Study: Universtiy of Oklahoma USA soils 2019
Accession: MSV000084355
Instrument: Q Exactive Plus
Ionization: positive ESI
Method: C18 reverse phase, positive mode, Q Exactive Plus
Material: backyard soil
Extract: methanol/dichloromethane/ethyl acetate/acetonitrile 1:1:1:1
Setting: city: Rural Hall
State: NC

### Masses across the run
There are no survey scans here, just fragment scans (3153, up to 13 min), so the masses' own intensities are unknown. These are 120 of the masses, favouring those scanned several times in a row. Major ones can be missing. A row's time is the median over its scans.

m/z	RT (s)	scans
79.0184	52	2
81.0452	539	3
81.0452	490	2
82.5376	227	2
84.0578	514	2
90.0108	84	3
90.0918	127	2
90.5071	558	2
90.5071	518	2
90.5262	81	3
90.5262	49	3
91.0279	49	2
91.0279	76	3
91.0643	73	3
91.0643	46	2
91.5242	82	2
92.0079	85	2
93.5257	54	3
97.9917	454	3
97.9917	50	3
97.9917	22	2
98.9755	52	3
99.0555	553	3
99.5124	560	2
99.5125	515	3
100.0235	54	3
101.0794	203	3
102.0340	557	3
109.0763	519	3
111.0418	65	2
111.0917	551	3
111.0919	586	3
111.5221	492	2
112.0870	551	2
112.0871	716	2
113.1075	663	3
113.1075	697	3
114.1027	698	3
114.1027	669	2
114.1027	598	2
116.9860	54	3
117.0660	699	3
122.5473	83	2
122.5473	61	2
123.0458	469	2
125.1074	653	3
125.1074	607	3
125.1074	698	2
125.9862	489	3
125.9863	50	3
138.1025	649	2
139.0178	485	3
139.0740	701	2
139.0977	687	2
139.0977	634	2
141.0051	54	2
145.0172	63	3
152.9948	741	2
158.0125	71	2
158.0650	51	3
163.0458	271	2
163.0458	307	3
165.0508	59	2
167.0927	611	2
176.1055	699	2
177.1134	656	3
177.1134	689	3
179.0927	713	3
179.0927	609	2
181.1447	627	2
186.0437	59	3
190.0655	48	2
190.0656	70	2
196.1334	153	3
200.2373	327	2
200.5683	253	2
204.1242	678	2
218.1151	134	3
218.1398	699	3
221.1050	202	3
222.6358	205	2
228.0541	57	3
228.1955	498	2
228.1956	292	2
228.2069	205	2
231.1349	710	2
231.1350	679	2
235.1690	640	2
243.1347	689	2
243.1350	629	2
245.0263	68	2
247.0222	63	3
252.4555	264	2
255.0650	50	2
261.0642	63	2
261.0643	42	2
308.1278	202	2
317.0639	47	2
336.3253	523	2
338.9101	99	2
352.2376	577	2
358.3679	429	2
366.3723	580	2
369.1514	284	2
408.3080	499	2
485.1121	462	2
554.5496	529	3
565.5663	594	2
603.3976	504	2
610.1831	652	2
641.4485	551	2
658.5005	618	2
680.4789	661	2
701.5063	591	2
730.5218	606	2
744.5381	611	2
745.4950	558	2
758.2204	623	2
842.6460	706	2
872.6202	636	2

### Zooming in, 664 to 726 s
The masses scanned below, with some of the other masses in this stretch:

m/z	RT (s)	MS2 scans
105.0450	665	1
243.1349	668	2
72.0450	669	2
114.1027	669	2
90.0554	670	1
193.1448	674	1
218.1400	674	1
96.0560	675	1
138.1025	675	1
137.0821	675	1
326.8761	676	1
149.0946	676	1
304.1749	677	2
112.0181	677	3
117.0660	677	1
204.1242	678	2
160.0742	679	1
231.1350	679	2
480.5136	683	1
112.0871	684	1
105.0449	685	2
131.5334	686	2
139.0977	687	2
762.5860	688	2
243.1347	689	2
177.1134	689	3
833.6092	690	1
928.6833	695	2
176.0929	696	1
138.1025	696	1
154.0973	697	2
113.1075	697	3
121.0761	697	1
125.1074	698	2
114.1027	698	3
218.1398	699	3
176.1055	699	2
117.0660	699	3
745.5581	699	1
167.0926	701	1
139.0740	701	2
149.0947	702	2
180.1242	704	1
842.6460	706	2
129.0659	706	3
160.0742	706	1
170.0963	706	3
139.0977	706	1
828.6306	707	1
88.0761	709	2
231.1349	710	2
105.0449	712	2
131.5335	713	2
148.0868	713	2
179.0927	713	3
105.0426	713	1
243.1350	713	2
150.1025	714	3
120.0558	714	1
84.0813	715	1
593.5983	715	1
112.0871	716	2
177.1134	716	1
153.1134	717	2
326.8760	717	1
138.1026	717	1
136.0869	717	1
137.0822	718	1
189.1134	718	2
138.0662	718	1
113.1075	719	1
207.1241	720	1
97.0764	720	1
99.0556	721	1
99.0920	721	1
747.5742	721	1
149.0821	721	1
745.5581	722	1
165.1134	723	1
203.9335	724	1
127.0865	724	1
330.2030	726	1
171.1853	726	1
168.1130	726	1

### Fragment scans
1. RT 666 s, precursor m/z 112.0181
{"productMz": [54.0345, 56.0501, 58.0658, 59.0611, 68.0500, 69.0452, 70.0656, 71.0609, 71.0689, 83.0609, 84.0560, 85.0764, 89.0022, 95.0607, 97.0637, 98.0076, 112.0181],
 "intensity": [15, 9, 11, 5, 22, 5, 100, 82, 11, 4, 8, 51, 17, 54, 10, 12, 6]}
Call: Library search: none. No confident formula.

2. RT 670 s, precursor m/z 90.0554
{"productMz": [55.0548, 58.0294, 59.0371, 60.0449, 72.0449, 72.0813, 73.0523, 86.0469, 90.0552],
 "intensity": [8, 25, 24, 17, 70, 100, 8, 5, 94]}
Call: Best ion formula, uncertain: C3H8NO2+. Confidence 0.80.
Chance of each structure for C3H7NO2 [M+H]+: Lactamide, CC(O)C(N)=O (0.12); not listed (0.88)
Assigned peaks: 58.0294 C2H4NO+ (CH4O lost); 60.0449 C2H6NO+ (CH2O lost); 72.0449 C3H6NO+ (H2O lost); 90.0552 precursor

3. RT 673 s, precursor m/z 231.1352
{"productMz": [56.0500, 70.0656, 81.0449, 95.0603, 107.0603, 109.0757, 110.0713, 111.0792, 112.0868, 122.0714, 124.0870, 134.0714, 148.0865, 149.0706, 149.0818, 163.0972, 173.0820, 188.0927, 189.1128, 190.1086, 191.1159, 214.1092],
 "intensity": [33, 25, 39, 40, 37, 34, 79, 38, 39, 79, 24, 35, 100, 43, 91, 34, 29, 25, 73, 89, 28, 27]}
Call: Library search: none. Formula candidates: C11H15N6+ 0.67. Under C11H15N6+: fragment formulas: 214.1092 C11H12N5+, 190.1086 C9H12N5+, 189.1128 C10H13N4+, 188.0927 C9H10N5+, 173.0820 C9H9N4+, 163.0972 C8H11N4+, 149.0818 C7H9N4+, 148.0865 C8H10N3+, 134.0714 C7H8N3+, 124.0870 C6H10N3+, 122.0714 C6H8N3+, 112.0868 C5H10N3+, 110.0713 C5H8N3+, 109.0757 C6H9N2+, 107.0603 C6H7N2+, 95.0603 C5H7N2+, 81.0449 C4H5N2+, 70.0656 C4H8N+, 56.0500 C3H6N+. Precursor loses NH3 to 214.1092.

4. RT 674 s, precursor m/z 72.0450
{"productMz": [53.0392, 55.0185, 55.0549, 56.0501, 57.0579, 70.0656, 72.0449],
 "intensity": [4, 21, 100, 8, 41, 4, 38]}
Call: The ion is C3H6NO+. Possibly formed in the source.

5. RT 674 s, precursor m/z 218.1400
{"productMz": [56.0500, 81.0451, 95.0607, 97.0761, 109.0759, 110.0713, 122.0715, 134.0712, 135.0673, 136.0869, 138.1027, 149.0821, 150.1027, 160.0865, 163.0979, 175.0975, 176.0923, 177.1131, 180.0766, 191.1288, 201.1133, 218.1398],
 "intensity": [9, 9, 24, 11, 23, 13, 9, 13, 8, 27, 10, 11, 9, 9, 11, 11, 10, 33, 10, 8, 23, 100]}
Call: The ion is C11H16N5+. This scan alone may not settle the call. Confidence 0.93.
Assigned peaks: 56.0500 C3H6N+; 81.0451 C4H5N2+; 95.0607 C5H7N2+; 97.0761 C5H9N2+; 109.0759 C6H9N2+; 110.0713 C5H8N3+; 122.0715 C6H8N3+ (C5H8N2 lost); 134.0712 C7H8N3+ (C4H8N2 lost); 135.0673 C6H7N4+ (C5H9N lost); 136.0869 C7H10N3+ (C4H6N2 lost); 138.1027 C7H12N3+ (C4H4N2 lost); 149.0821 C7H9N4+ (C4H7N lost); 150.1027 C8H12N3+ (C3H4N2 lost); 160.0865 C9H10N3+ (C2H6N2 lost); 163.0979 C8H11N4+ (C3H5N lost); 175.0975 C9H11N4+ (C2H5N lost); 176.0923 C8H10N5+ (C3H6 lost); 191.1288 C10H15N4+ (HCN lost); 201.1133 C11H13N4+ (NH3 lost); 218.1398 precursor

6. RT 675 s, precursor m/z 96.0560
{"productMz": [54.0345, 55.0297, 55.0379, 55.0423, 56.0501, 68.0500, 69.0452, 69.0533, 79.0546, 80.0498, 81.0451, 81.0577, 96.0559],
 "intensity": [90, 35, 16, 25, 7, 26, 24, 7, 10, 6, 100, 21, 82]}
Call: Best ion formula, uncertain: C4H6N3+. Confidence 0.70.
Chance of each structure for C4H5N3 [M+H]+: 2-aminopyrimidine, Nc1ncccn1 (0.14); not listed (0.86)
Assigned peaks: 54.0345 C3H4N+ (CH2N2 lost); 55.0297 C2H3N2+ (C2H3N lost); 56.0501 C3H6N+ (CN2 lost); 69.0452 C3H5N2+ (HCN lost); 96.0559 precursor

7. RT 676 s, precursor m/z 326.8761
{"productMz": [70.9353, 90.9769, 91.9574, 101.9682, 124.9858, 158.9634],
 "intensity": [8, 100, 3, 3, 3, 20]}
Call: Reads as salt cluster ion (C2H4O4Cl2F3Na3K+). Confidence 0.94.

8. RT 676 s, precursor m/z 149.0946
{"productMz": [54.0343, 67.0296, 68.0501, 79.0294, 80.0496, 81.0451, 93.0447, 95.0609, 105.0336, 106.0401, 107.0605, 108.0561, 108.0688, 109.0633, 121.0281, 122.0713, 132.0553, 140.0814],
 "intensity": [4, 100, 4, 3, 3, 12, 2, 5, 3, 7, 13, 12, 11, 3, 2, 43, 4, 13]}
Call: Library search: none. No confident formula. Fragments with one fitting formula: 95.0609 C5H7N2+, 81.0451 C4H5N2+.

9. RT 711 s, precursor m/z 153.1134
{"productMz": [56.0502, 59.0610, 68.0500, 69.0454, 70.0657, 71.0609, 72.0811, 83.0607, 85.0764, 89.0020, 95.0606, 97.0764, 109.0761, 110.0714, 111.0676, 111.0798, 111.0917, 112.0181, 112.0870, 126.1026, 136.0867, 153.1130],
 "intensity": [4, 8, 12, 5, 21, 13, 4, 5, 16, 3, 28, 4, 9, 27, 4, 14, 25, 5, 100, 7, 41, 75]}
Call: The ion is C7H13N4+. Confidence 0.98.
Assigned peaks: 59.0610 C2H7N2+ (C5H6N2 lost); 68.0500 C4H6N+ (C3H7N3 lost); 69.0454 C3H5N2+ (C4H8N2 lost); 70.0657 C4H8N+ (C3H5N3 lost); 71.0609 C3H7N2+ (C4H6N2 lost); 83.0607 C4H7N2+ (C3H6N2 lost); 85.0764 C4H9N2+ (C3H4N2 lost); 95.0606 C5H7N2+ (C2H6N2 lost); 109.0761 C6H9N2+ (CH4N2 lost); 110.0714 C5H8N3+ (C2H5N lost); 111.0917 C6H11N2+ (CH2N2 lost); 112.0870 C5H10N3+ (C2H3N lost); 126.1026 C6H12N3+ (HCN lost); 136.0867 C7H10N3+ (NH3 lost); 153.1130 precursor

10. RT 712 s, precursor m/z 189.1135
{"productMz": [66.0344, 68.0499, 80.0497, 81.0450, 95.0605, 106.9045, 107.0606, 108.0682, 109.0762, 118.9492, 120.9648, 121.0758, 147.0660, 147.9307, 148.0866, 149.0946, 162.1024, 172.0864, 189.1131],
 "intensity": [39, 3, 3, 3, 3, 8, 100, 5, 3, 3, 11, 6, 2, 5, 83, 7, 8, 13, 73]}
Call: The ion is C10H13N4+. Confidence 0.99.
Assigned peaks: 66.0344 C4H4N+; 107.0606 C6H7N2+ (C4H6N2 lost); 121.0758 C7H9N2+ (C3H4N2 lost); 148.0866 C8H10N3+ (C2H3N lost); 162.1024 C9H12N3+ (HCN lost); 172.0864 C10H10N3+ (NH3 lost); 189.1131 precursor

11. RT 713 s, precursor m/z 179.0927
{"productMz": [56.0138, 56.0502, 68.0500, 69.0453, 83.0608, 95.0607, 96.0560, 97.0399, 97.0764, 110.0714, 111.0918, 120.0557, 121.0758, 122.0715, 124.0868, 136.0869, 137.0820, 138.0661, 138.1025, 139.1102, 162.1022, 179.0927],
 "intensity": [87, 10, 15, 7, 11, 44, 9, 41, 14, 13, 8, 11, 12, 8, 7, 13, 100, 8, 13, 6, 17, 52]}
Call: The ion is C8H11N4O+. Confidence 0.98.
Assigned peaks: 56.0138 C2H2NO+; 56.0502 C3H6N+; 68.0500 C4H6N+; 69.0453 C3H5N2+; 83.0608 C4H7N2+ (C4H4N2O lost); 95.0607 C5H7N2+ (C3H4N2O lost); 96.0560 C4H6N3+ (C4H5NO lost); 97.0399 C4H5N2O+ (C4H6N2 lost); 97.0764 C5H9N2+ (C3H2N2O lost); 110.0714 C5H8N3+ (C3H3NO lost); 111.0918 C6H11N2+ (C2N2O lost); 120.0557 C6H6N3+ (C2H5NO lost); 121.0758 C7H9N2+ (CH2N2O lost); 122.0715 C6H8N3+ (C2H3NO lost); 124.0868 C6H10N3+ (C2HNO lost); 136.0869 C7H10N3+ (HNCO lost); 137.0820 C6H9N4+ (C2H2O lost); 138.0661 C6H8N3O+ (C2H3N lost); 179.0927 precursor

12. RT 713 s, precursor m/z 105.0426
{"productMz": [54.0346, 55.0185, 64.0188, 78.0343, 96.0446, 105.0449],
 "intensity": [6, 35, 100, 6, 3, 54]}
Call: The ion is C6H5N2+. Confidence 0.91.
Assigned peaks: 64.0188 C4H2N+ (C2H3N lost); 78.0343 C5H4N+ (HCN lost); 105.0449 precursor

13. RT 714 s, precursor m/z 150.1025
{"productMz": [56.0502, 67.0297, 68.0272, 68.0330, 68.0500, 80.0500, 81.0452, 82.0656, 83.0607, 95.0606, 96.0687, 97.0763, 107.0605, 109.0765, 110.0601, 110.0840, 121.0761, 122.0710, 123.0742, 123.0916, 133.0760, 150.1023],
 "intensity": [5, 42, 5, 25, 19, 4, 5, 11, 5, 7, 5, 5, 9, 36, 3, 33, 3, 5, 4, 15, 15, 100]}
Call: The ion is C8H12N3+. Confidence 0.97.
Assigned peaks: 56.0502 C3H6N+ (C5H6N2 lost); 67.0297 C3H3N2+ (C5H9N lost); 68.0500 C4H6N+ (C4H6N2 lost); 80.0500 C5H6N+ (C3H6N2 lost); 81.0452 C4H5N2+ (C4H7N lost); 82.0656 C5H8N+ (C3H4N2 lost); 83.0607 C4H7N2+ (C4H5N lost); 95.0606 C5H7N2+ (C3H5N lost); 97.0763 C5H9N2+ (C3H3N lost); 107.0605 C6H7N2+ (C2H5N lost); 109.0765 C6H9N2+ (C2H3N lost); 121.0761 C7H9N2+ (CH3N lost); 122.0710 C6H8N3+ (C2H4 lost); 123.0916 C7H11N2+ (HCN lost); 133.0760 C8H9N2+ (NH3 lost); 150.1023 precursor

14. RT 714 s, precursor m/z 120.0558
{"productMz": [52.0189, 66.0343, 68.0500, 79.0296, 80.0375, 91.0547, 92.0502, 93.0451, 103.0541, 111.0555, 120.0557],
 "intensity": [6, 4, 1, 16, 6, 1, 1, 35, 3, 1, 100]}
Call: The ion is C6H6N3+. Confidence 1.00.
Assigned peaks: 52.0189 C3H2N+ (C3H4N2 lost); 66.0343 C4H4N+ (C2H2N2 lost); 79.0296 C4H3N2+ (C2H3N lost); 93.0451 C5H5N2+ (HCN lost); 120.0557 precursor

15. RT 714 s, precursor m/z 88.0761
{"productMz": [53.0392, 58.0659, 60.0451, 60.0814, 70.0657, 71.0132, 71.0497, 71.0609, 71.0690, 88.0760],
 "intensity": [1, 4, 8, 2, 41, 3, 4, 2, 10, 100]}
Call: Likely formula C4H9NO ([M+H]+, ion C4H10NO+). Confidence 0.98.
Chance of each structure for C4H9NO [M+H]+: 2-(1-Aziridinyl)ethanol, OCCN1CC1 (0.09); pyrrolidin-3-ol, OC1CCNC1 (0.04); not listed (0.87)
Assigned peaks: 58.0659 C3H8N+ (CH2O lost); 60.0451 C2H6NO+ (C2H4 lost); 60.0814 C3H10N+ (CO lost); 70.0657 C4H8N+ (H2O lost); 71.0497 C4H7O+ (NH3 lost); 88.0760 precursor

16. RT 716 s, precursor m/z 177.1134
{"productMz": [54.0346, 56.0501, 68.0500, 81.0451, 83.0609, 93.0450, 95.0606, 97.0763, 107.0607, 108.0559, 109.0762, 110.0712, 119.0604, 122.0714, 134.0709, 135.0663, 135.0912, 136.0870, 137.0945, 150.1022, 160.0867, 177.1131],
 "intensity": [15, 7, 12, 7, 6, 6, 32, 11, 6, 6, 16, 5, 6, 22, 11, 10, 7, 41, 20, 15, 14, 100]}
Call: The ion is C9H13N4+. Confidence 1.00.
Assigned peaks: 54.0346 C3H4N+; 56.0501 C3H6N+; 68.0500 C4H6N+; 81.0451 C4H5N2+ (C5H8N2 lost); 83.0609 C4H7N2+ (C5H6N2 lost); 93.0450 C5H5N2+ (C4H8N2 lost); 95.0606 C5H7N2+ (C4H6N2 lost); 97.0763 C5H9N2+ (C4H4N2 lost); 107.0607 C6H7N2+ (C3H6N2 lost); 108.0559 C5H6N3+ (C4H7N lost); 109.0762 C6H9N2+ (C3H4N2 lost); 110.0712 C5H8N3+ (C4H5N lost); 119.0604 C7H7N2+ (C2H6N2 lost); 122.0714 C6H8N3+ (C3H5N lost); 134.0709 C7H8N3+ (C2H5N lost); 135.0663 C6H7N4+ (C3H6 lost); 135.0912 C8H11N2+ (CH2N2 lost); 136.0870 C7H10N3+ (C2H3N lost); 150.1022 C8H12N3+ (HCN lost); 160.0867 C9H10N3+ (NH3 lost); 177.1131 precursor

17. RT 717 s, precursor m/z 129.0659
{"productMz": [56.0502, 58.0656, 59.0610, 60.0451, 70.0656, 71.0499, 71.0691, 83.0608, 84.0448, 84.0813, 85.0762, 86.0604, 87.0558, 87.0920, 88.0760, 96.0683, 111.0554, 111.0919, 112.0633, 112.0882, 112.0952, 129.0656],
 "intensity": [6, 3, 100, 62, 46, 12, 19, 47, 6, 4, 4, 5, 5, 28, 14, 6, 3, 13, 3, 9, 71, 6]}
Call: The ion is C5H9N2O2+. Confidence 0.99.
Assigned peaks: 56.0502 C3H6N+ (C2H3NO2 lost); 59.0610 C2H7N2+ (C3H2O2 lost); 60.0451 C2H6NO+ (C3H3NO lost); 70.0656 C4H8N+ (CHNO2 lost); 71.0499 C4H7O+ (CH2N2O lost); 83.0608 C4H7N2+ (CH2O2 lost); 84.0448 C4H6NO+ (CH3NO lost); 86.0604 C4H8NO+ (HNCO lost); 87.0558 C3H7N2O+ (C2H2O lost); 129.0656 precursor

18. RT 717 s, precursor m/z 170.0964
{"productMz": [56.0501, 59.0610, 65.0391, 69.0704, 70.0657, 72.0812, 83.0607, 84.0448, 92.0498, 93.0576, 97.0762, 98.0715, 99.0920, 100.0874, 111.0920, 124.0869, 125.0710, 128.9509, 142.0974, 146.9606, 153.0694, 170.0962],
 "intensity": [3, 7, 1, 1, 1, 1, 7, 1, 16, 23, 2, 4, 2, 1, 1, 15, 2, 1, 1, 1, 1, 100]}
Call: The ion is C12H12N+. Confidence 1.00. Likely class: Benzene and substituted derivatives.
Assigned peaks: 56.0501 C3H6N+; 65.0391 C5H5+; 92.0498 C6H6N+ (C6H6 lost); 153.0694 C12H9+ (NH3 lost); 170.0962 precursor

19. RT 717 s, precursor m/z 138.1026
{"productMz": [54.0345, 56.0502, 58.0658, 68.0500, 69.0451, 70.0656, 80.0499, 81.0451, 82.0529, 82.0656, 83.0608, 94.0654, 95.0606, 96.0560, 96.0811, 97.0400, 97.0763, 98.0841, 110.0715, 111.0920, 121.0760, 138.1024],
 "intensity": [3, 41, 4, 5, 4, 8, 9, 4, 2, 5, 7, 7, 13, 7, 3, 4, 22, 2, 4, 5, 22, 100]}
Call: The ion is C7H12N3+. Confidence 1.00.
Assigned peaks: 54.0345 C3H4N+ (C4H8N2 lost); 56.0502 C3H6N+ (C4H6N2 lost); 58.0658 C3H8N+ (C4H4N2 lost); 68.0500 C4H6N+ (C3H6N2 lost); 69.0451 C3H5N2+ (C4H7N lost); 70.0656 C4H8N+ (C3H4N2 lost); 80.0499 C5H6N+ (C2H6N2 lost); 81.0451 C4H5N2+ (C3H7N lost); 82.0656 C5H8N+ (C2H4N2 lost); 83.0608 C4H7N2+ (C3H5N lost); 94.0654 C6H8N+ (CH4N2 lost); 95.0606 C5H7N2+ (C2H5N lost); 96.0560 C4H6N3+ (C3H6 lost); 96.0811 C6H10N+ (CH2N2 lost); 97.0763 C5H9N2+ (C2H3N lost); 110.0715 C5H8N3+ (C2H4 lost); 111.0920 C6H11N2+ (HCN lost); 121.0760 C7H9N2+ (NH3 lost); 138.1024 precursor

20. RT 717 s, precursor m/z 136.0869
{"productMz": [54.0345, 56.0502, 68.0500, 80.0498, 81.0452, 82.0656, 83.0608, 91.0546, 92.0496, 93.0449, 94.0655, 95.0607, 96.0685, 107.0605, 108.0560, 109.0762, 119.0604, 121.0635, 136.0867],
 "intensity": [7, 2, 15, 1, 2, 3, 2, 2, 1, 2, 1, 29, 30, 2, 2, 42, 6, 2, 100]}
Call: The ion is C7H10N3+. Confidence 1.00.
Assigned peaks: 54.0345 C3H4N+ (C4H6N2 lost); 56.0502 C3H6N+ (C4H4N2 lost); 68.0500 C4H6N+ (C3H4N2 lost); 81.0452 C4H5N2+ (C3H5N lost); 82.0656 C5H8N+ (C2H2N2 lost); 83.0608 C4H7N2+ (C3H3N lost); 93.0449 C5H5N2+ (C2H5N lost); 95.0607 C5H7N2+ (C2H3N lost); 108.0560 C5H6N3+ (C2H4 lost); 109.0762 C6H9N2+ (HCN lost); 119.0604 C7H7N2+ (NH3 lost); 136.0867 precursor

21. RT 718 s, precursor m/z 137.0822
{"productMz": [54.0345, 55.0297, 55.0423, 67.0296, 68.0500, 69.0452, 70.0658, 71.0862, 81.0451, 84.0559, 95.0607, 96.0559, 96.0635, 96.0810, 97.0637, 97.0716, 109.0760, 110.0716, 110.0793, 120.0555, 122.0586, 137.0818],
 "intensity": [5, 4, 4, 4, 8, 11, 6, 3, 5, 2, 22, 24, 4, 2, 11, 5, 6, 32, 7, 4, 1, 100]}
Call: The ion is C6H9N4+. Confidence 1.00.
Assigned peaks: 54.0345 C3H4N+ (C3H5N3 lost); 55.0297 C2H3N2+ (C4H6N2 lost); 67.0296 C3H3N2+ (C3H6N2 lost); 68.0500 C4H6N+ (C2H3N3 lost); 69.0452 C3H5N2+ (C3H4N2 lost); 70.0658 C4H8N+ (C2HN3 lost); 81.0451 C4H5N2+ (C2H4N2 lost); 84.0559 C3H6N3+ (C3H3N lost); 95.0607 C5H7N2+ (CH2N2 lost); 96.0559 C4H6N3+ (C2H3N lost); 110.0716 C5H8N3+ (HCN lost); 120.0555 C6H6N3+ (NH3 lost); 137.0818 precursor

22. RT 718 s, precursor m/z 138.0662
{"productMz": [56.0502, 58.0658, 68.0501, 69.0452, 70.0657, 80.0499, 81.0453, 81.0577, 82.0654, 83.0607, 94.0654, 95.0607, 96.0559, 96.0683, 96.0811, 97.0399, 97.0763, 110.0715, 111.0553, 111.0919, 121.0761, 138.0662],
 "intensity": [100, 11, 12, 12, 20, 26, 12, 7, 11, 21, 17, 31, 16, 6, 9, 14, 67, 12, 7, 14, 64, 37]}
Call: The ion is C6H8N3O+. Confidence 1.00.
Assigned peaks: 56.0502 C3H6N+ (C3H2N2O lost); 68.0501 C4H6N+ (C2H2N2O lost); 69.0452 C3H5N2+ (C3H3NO lost); 70.0657 C4H8N+ (C2N2O lost); 80.0499 C5H6N+ (CH2N2O lost); 81.0453 C4H5N2+ (C2H3NO lost); 82.0654 C5H8N+ (CN2O lost); 83.0607 C4H7N2+ (C2HNO lost); 95.0607 C5H7N2+ (HNCO lost); 96.0559 C4H6N3+ (C2H2O lost); 97.0399 C4H5N2O+ (C2H3N lost); 110.0715 C5H8N3+ (CO lost); 111.0553 C5H7N2O+ (HCN lost); 138.0662 precursor

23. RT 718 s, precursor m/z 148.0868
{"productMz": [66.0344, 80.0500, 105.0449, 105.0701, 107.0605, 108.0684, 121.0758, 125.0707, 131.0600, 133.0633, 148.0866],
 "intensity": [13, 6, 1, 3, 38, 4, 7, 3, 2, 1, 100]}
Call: The ion is C8H10N3+. Confidence 1.00.
Assigned peaks: 66.0344 C4H4N+ (C4H6N2 lost); 80.0500 C5H6N+ (C3H4N2 lost); 107.0605 C6H7N2+ (C2H3N lost); 121.0758 C7H9N2+ (HCN lost); 131.0600 C8H7N2+ (NH3 lost); 148.0866 precursor

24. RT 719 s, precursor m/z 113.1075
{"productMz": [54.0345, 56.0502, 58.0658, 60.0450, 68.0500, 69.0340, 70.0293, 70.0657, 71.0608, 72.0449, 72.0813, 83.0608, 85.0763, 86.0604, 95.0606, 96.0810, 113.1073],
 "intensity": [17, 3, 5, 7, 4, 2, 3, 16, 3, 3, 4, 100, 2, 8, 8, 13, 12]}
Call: Likely formula C6H12N2 ([M+H]+, ion C6H13N2+). Confidence 0.95.
Assigned peaks: 54.0345 C3H4N+ (C3H9N lost); 58.0658 C3H8N+ (C3H5N lost); 70.0657 C4H8N+ (C2H5N lost); 72.0813 C4H10N+ (C2H3N lost); 83.0608 C4H7N2+ (C2H6 lost); 96.0810 C6H10N+ (NH3 lost); 113.1073 precursor

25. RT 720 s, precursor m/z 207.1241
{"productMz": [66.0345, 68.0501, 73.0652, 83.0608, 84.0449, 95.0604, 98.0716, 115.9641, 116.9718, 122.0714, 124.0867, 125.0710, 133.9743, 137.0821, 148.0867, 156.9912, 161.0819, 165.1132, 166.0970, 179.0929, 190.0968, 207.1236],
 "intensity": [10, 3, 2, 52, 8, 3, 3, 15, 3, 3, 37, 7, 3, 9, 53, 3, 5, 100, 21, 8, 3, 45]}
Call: Likely formula C10H14N4O ([M+H]+, ion C10H15N4O+). Confidence 0.91.
Assigned peaks: 66.0345 C4H4N+; 83.0608 C4H7N2+; 84.0449 C4H6NO+; 124.0867 C6H10N3+ (C4H5NO lost); 125.0710 C6H9N2O+ (C4H6N2 lost); 137.0821 C6H9N4+ (C4H6O lost); 148.0867 C8H10N3+ (C2H5NO lost); 161.0819 C8H9N4+ (C2H6O lost); 165.1132 C8H13N4+ (C2H2O lost); 166.0970 C8H12N3O+ (C2H3N lost); 179.0929 C8H11N4O+ (C2H4 lost); 207.1236 precursor

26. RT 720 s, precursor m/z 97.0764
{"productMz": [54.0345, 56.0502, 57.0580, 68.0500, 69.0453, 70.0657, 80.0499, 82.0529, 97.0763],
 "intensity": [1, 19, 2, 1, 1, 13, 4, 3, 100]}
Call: The ion is C5H9N2+. Confidence 1.00.
Assigned peaks: 54.0345 C3H4N+ (C2H5N lost); 56.0502 C3H6N+ (C2H3N lost); 68.0500 C4H6N+ (CH3N lost); 69.0453 C3H5N2+ (C2H4 lost); 70.0657 C4H8N+ (HCN lost); 80.0499 C5H6N+ (NH3 lost); 97.0763 precursor

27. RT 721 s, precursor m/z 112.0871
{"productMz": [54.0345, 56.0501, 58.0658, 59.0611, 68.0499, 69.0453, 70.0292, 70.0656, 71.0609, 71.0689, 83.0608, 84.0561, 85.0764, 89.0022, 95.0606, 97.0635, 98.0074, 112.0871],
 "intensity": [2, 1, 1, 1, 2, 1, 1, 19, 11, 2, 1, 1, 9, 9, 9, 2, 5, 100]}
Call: The ion is C5H10N3+. Confidence 1.00. Likely class: Azoles.
Assigned peaks: 54.0345 C3H4N+ (C2H6N2 lost); 56.0501 C3H6N+ (C2H4N2 lost); 58.0658 C3H8N+ (C2H2N2 lost); 68.0499 C4H6N+ (CH4N2 lost); 69.0453 C3H5N2+ (C2H5N lost); 70.0656 C4H8N+ (CH2N2 lost); 71.0609 C3H7N2+ (C2H3N lost); 84.0561 C3H6N3+ (C2H4 lost); 85.0764 C4H9N2+ (HCN lost); 95.0606 C5H7N2+ (NH3 lost); 112.0871 precursor

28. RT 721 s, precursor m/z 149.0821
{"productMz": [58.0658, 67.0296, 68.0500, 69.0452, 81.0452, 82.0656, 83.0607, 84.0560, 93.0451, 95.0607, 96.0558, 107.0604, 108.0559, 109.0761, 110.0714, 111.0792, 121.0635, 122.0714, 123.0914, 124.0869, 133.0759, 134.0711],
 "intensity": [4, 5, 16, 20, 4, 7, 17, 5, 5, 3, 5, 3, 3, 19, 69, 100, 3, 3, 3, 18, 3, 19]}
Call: Best ion formula, uncertain: C7H9N4+. Confidence 0.90.
Assigned peaks: 67.0296 C3H3N2+ (C4H6N2 lost); 68.0500 C4H6N+ (C3H3N3 lost); 69.0452 C3H5N2+ (C4H4N2 lost); 81.0452 C4H5N2+ (C3H4N2 lost); 82.0656 C5H8N+ (C2HN3 lost); 83.0607 C4H7N2+ (C3H2N2 lost); 84.0560 C3H6N3+ (C4H3N lost); 93.0451 C5H5N2+ (C2H4N2 lost); 96.0558 C4H6N3+ (C3H3N lost); 109.0761 C6H9N2+ (CN2 lost); 110.0714 C5H8N3+ (C2HN lost)

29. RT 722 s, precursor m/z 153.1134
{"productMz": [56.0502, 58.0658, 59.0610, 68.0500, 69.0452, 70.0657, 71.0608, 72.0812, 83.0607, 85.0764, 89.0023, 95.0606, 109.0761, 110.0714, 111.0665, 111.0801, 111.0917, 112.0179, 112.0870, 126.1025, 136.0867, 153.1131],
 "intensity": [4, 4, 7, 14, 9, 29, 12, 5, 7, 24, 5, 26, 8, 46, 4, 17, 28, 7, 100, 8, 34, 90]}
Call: The ion is C7H13N4+. Confidence 1.00.
Assigned peaks: 56.0502 C3H6N+ (C4H7N3 lost); 58.0658 C3H8N+ (C4H5N3 lost); 59.0610 C2H7N2+ (C5H6N2 lost); 68.0500 C4H6N+ (C3H7N3 lost); 69.0452 C3H5N2+ (C4H8N2 lost); 70.0657 C4H8N+ (C3H5N3 lost); 71.0608 C3H7N2+ (C4H6N2 lost); 72.0812 C4H10N+ (C3H3N3 lost); 83.0607 C4H7N2+ (C3H6N2 lost); 85.0764 C4H9N2+ (C3H4N2 lost); 95.0606 C5H7N2+ (C2H6N2 lost); 109.0761 C6H9N2+ (CH4N2 lost); 110.0714 C5H8N3+ (C2H5N lost); 111.0665 C4H7N4+ (C3H6 lost); 111.0917 C6H11N2+ (CH2N2 lost); 112.0870 C5H10N3+ (C2H3N lost); 126.1025 C6H12N3+ (HCN lost); 136.0867 C7H10N3+ (NH3 lost); 153.1131 precursor

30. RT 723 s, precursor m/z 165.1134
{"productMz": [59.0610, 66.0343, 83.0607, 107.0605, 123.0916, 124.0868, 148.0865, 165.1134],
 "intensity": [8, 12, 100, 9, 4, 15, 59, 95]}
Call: The ion is C8H13N4+. Confidence 1.00.
Assigned peaks: 59.0610 C2H7N2+; 66.0343 C4H4N+ (C4H9N3 lost); 83.0607 C4H7N2+ (C4H6N2 lost); 107.0605 C6H7N2+ (C2H6N2 lost); 123.0916 C7H11N2+ (CH2N2 lost); 124.0868 C6H10N3+ (C2H3N lost); 148.0865 C8H10N3+ (NH3 lost); 165.1134 precursor

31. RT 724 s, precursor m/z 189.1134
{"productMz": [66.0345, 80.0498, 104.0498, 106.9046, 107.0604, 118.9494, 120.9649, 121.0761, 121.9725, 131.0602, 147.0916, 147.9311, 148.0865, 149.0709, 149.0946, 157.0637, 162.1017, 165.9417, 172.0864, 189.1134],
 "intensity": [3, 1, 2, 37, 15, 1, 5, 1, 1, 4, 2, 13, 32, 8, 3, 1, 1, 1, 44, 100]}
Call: The ion is C10H13N4+. Confidence 1.00.
Assigned peaks: 66.0345 C4H4N+; 107.0604 C6H7N2+ (C4H6N2 lost); 131.0602 C8H7N2+ (C2H6N2 lost); 148.0865 C8H10N3+ (C2H3N lost); 172.0864 C10H10N3+ (NH3 lost); 189.1134 precursor

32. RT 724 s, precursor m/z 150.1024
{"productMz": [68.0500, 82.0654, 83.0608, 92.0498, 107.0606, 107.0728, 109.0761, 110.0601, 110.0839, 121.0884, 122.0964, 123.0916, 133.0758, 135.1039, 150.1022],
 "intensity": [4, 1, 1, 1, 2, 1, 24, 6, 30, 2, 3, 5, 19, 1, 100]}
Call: The ion is C8H12N3+. Confidence 1.00.
Assigned peaks: 68.0500 C4H6N+ (C4H6N2 lost); 82.0654 C5H8N+ (C3H4N2 lost); 92.0498 C6H6N+ (C2H6N2 lost); 107.0606 C6H7N2+ (C2H5N lost); 109.0761 C6H9N2+ (C2H3N lost); 123.0916 C7H11N2+ (HCN lost); 133.0758 C8H9N2+ (NH3 lost); 150.1022 precursor

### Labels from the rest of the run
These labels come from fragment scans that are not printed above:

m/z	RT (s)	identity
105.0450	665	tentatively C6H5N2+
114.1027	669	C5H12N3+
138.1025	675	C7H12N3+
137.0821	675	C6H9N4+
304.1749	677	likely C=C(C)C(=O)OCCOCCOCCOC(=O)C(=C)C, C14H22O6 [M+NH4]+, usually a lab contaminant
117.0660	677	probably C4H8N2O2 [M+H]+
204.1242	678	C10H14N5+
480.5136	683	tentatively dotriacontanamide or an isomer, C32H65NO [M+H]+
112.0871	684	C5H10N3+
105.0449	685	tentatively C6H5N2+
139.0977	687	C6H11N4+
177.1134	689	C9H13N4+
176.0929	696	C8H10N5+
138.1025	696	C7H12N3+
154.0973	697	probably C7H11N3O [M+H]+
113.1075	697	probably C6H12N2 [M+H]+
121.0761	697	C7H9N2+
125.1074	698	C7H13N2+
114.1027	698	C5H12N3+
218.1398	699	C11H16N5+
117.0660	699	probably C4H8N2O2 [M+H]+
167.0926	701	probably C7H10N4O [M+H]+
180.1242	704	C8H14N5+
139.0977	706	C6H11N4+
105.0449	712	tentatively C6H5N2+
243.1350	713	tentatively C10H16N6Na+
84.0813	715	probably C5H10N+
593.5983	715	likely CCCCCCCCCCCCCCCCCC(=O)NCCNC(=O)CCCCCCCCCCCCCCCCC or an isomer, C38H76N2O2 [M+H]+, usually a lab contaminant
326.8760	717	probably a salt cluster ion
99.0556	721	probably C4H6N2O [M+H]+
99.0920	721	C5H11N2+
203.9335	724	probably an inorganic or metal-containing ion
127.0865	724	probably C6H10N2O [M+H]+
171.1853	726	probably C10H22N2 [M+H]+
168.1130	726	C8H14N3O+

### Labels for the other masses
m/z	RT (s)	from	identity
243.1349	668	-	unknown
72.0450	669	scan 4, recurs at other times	probably C3H6NO+ (perhaps background, or a peak's tail)
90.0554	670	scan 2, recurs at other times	tentatively C3H8NO2+ (perhaps background, or a peak's tail)
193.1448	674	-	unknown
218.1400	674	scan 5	probably C11H16N5+
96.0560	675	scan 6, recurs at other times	tentatively C4H6N3+ (perhaps background, or a peak's tail)
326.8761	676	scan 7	probably a salt cluster ion
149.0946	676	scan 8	unknown
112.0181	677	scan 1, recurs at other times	unknown (perhaps background, or a peak's tail)
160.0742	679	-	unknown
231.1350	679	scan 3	unknown
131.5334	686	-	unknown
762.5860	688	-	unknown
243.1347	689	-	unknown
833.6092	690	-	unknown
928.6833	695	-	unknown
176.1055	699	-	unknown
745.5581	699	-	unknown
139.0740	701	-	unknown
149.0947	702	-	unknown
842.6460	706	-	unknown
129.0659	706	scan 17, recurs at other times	C5H9N2O2+ (perhaps background, or a peak's tail)
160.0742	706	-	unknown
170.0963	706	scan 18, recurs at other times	C12H12N+ (perhaps background, or a peak's tail)
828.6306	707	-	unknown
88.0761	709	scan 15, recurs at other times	probably C4H9NO [M+H]+ (perhaps background, or a peak's tail)
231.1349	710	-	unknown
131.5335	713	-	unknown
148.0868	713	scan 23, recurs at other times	C8H10N3+ (perhaps background, or a peak's tail)
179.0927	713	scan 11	C8H11N4O+
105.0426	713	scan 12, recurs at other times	C6H5N2+ (perhaps background, or a peak's tail)
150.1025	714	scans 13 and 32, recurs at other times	C8H12N3+ (perhaps background, or a peak's tail)
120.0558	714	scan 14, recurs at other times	C6H6N3+ (perhaps background, or a peak's tail)
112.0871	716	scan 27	C5H10N3+
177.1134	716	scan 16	C9H13N4+
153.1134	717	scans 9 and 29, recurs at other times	C7H13N4+ (perhaps background, or a peak's tail)
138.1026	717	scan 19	C7H12N3+
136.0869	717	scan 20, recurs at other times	C7H10N3+ (perhaps background, or a peak's tail)
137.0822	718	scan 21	C6H9N4+
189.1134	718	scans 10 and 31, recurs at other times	C10H13N4+ (perhaps background, or a peak's tail)
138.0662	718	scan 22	C6H8N3O+
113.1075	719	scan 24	probably C6H12N2 [M+H]+
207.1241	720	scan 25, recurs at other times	probably C10H14N4O [M+H]+ (perhaps background, or a peak's tail)
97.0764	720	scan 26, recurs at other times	C5H9N2+ (perhaps background, or a peak's tail)
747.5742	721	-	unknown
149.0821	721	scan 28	tentatively C7H9N4+
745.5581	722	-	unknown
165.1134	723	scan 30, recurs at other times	C8H13N4+ (perhaps background, or a peak's tail)
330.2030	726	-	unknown